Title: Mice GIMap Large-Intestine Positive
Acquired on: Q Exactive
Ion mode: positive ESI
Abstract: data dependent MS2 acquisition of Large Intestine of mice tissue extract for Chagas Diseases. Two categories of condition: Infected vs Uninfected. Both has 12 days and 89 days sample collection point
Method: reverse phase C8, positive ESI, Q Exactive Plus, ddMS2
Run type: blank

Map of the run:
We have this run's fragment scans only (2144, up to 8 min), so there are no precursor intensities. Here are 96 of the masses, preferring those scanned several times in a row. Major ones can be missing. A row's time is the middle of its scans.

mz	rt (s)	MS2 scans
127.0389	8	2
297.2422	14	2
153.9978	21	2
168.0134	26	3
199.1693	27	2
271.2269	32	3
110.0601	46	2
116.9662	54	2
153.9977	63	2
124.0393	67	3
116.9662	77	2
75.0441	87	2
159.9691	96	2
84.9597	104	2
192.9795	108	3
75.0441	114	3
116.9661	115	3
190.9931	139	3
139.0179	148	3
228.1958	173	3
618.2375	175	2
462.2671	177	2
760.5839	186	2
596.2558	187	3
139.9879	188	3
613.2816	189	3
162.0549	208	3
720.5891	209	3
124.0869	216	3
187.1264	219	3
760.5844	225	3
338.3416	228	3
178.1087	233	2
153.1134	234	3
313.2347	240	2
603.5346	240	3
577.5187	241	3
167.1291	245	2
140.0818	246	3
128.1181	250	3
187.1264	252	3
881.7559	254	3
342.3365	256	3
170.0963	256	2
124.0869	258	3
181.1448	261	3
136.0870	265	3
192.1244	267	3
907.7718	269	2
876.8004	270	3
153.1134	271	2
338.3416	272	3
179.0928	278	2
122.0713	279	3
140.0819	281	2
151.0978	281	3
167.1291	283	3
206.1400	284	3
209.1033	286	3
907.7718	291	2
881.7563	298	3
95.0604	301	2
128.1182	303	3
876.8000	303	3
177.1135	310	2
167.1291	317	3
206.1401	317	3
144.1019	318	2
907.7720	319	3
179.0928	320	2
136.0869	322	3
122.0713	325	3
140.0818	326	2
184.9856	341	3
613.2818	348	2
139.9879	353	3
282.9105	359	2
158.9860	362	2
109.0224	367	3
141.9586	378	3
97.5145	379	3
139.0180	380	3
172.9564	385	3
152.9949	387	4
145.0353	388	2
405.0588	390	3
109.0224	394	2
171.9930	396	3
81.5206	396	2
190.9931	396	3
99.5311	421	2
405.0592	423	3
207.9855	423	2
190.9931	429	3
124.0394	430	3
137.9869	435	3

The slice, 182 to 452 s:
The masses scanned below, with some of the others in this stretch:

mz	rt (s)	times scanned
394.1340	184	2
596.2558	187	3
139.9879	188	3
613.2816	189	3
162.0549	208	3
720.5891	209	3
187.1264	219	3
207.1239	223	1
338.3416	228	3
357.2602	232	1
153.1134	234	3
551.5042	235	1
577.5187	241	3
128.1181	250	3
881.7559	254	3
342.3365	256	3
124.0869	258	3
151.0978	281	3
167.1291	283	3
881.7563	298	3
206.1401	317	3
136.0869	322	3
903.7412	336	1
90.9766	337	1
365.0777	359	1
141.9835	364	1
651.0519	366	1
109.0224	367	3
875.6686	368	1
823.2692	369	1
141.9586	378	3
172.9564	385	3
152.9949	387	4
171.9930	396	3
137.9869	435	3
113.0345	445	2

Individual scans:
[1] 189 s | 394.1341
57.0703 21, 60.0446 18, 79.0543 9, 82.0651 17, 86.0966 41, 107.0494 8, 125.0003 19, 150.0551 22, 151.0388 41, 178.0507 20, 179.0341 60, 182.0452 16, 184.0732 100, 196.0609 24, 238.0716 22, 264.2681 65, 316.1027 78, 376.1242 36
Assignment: Losses from the precursor: H2O to 376.1242. By mass alone: 107.0494 C7H7O+, 86.0966 C5H12N+, 82.0651 C5H8N+, 79.0543 C6H7+, 60.0446 C2H6NO+, 57.0703 C4H9+.

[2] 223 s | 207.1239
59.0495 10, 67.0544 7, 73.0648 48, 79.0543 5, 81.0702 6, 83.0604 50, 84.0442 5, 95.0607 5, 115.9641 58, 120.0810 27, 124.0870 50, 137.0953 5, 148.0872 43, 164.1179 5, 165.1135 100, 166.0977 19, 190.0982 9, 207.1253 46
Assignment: Ion formula probably C10H15N4O+.
Peak formulas, by exact mass: 207.1253 precursor; 190.0982 C10H12N3O+ (NH3 lost); 166.0977 C8H12N3O+ (C2H3N lost); 165.1135 C8H13N4+ (C2H2O lost); 164.1179 C9H14N3+ (HNCO lost); 148.0872 C8H10N3+ (C2H5NO lost); 124.0870 C6H10N3+ (C4H5NO lost); 120.0810 C8H10N+ (C2H5N3O lost); 95.0607 C5H7N2+; 84.0442 C4H6NO+; 83.0604 C4H7N2+; 81.0702 C6H9+; 79.0543 C6H7+; 73.0648 C4H9O+; 67.0544 C5H7+; 59.0495 C3H7O+

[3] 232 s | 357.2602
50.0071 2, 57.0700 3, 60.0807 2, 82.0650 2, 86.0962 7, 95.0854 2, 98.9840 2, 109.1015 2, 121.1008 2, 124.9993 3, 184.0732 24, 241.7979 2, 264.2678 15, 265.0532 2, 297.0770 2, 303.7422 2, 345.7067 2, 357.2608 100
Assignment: By mass alone: 121.1008 C9H13+, 109.1015 C8H13+, 95.0854 C7H11+, 86.0962 C5H12N+, 82.0650 C5H8N+, 60.0807 C3H10N+, 57.0700 C4H9+.

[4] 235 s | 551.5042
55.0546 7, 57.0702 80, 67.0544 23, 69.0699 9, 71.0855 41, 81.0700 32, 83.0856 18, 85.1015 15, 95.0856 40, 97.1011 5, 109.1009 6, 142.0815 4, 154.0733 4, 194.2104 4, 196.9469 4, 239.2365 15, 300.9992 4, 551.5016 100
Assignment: Ion formula probably C35H67O4+.
Peak formulas, by exact mass: 551.5016 precursor; 239.2365 C16H31O+; 109.1009 C8H13+; 97.1011 C7H13+; 95.0856 C7H11+; 85.1015 C6H13+; 83.0856 C6H11+; 81.0700 C6H9+; 71.0855 C5H11+; 69.0699 C5H9+; 67.0544 C5H7+; 57.0702 C4H9+; 55.0546 C4H7+

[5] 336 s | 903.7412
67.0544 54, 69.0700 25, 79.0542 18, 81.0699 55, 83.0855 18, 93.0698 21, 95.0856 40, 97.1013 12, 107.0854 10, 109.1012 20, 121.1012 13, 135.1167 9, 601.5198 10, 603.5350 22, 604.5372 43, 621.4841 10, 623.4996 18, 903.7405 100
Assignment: By mass alone: 135.1167 C10H15+, 121.1012 C9H13+, 109.1012 C8H13+, 107.0854 C8H11+, 97.1013 C7H13+, 95.0856 C7H11+, 93.0698 C7H9+, 83.0855 C6H11+, 81.0699 C6H9+, 79.0542 C6H7+, 69.0700 C5H9+, 67.0544 C5H7+.

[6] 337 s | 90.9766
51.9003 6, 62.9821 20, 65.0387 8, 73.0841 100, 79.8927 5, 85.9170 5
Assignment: Losses from the precursor: CO to 62.9821.

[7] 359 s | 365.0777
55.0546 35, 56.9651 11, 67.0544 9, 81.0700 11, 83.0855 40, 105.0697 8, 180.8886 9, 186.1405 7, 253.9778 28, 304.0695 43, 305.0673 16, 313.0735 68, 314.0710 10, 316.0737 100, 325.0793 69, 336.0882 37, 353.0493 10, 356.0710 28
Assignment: By mass alone: 105.0697 C8H9+, 83.0855 C6H11+, 81.0700 C6H9+, 67.0544 C5H7+, 55.0546 C4H7+.

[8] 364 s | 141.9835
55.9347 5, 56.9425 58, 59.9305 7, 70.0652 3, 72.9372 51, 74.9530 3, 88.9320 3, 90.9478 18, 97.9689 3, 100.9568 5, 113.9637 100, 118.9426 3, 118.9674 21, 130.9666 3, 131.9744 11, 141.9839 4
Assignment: Reads as inorganic or metal-containing ion.

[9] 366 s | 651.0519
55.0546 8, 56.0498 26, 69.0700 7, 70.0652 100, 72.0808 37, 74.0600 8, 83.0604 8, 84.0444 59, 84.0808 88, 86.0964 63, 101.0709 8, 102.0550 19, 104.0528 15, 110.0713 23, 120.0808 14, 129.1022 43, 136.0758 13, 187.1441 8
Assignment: By mass alone: 136.0758 C8H10NO+, 129.1022 C6H13N2O+, 120.0808 C8H10N+, 110.0713 C5H8N3+, 102.0550 C4H8NO2+, 101.0709 C4H9N2O+, 86.0964 C5H12N+, 84.0808 C5H10N+, 84.0444 C4H6NO+, 83.0604 C4H7N2+, 74.0600 C3H8NO+, 72.0808 C4H10N+, 70.0652 C4H8N+, 69.0700 C5H9+, 56.0498 C3H6N+, 55.0546 C4H7+. Commonly read as 110.0713 (histidine immonium), 86.0964 (leucine or isoleucine immonium), 84.0808 (lysine or pipecolate immonium), though other structures fit.

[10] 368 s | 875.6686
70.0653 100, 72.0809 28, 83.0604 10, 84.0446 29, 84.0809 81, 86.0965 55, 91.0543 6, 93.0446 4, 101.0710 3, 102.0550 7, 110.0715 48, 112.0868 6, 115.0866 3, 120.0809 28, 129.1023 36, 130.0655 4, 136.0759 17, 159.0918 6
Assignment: By mass alone: 159.0918 C10H11N2+, 136.0759 C8H10NO+, 129.1023 C6H13N2O+, 120.0809 C8H10N+, 112.0868 C5H10N3+, 110.0715 C5H8N3+, 102.0550 C4H8NO2+, 91.0543 C7H7+, 86.0965 C5H12N+, 84.0809 C5H10N+, 84.0446 C4H6NO+, 83.0604 C4H7N2+, 72.0809 C4H10N+, 70.0653 C4H8N+. Commonly read as 136.0759 (tyrosine immonium), 120.0809 (phenylalanine immonium), 110.0715 (histidine immonium), though other structures fit.

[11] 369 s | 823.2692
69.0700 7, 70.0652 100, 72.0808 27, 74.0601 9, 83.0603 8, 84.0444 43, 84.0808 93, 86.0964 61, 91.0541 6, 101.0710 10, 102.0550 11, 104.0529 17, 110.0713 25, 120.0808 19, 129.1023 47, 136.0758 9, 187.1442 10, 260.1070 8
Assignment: By mass alone: 136.0758 C8H10NO+, 129.1023 C6H13N2O+, 120.0808 C8H10N+, 110.0713 C5H8N3+, 102.0550 C4H8NO2+, 101.0710 C4H9N2O+, 91.0541 C7H7+, 86.0964 C5H12N+, 84.0808 C5H10N+, 84.0444 C4H6NO+, 83.0603 C4H7N2+, 74.0601 C3H8NO+, 72.0808 C4H10N+, 70.0652 C4H8N+, 69.0700 C5H9+. Commonly read as 120.0808 (phenylalanine immonium), 110.0713 (histidine immonium), 86.0964 (leucine or isoleucine immonium), though other structures fit.

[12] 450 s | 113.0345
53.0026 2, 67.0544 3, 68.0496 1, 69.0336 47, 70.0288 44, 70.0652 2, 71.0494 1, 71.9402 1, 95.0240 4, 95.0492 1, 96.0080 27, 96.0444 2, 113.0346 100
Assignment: The ion is C4H5N2O2+.
Peak formulas, by exact mass: 113.0346 precursor; 96.0080 C4H2NO2+ (NH3 lost); 95.0240 C4H3N2O+ (H2O lost); 70.0288 C3H4NO+ (HNCO lost); 53.0026 C3HO+ (CH4N2O lost)

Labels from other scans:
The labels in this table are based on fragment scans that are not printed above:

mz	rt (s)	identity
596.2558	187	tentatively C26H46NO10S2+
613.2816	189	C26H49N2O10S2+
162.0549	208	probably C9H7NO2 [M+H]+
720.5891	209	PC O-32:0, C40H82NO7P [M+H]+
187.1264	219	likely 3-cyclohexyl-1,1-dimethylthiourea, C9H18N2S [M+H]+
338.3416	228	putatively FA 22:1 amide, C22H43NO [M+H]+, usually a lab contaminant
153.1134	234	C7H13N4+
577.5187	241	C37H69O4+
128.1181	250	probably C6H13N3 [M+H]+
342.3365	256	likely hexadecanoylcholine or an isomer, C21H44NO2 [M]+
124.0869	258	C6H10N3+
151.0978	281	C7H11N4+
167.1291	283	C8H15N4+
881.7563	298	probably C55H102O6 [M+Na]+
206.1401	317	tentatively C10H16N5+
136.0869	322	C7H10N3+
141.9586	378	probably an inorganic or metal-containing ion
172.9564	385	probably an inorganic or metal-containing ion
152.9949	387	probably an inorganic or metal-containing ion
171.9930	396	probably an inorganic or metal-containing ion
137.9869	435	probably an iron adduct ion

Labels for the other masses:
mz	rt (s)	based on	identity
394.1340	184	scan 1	unassigned
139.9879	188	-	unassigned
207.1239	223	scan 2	tentatively C10H15N4O+
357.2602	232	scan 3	unassigned
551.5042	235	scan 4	tentatively C35H67O4+
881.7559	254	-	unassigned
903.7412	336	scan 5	unassigned
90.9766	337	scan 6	unassigned
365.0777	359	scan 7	unassigned
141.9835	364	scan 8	probably an inorganic or metal-containing ion
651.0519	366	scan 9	unassigned
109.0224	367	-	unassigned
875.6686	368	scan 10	unassigned
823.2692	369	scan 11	unassigned
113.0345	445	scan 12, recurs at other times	C4H5N2O2+ (perhaps background, or a peak's tail)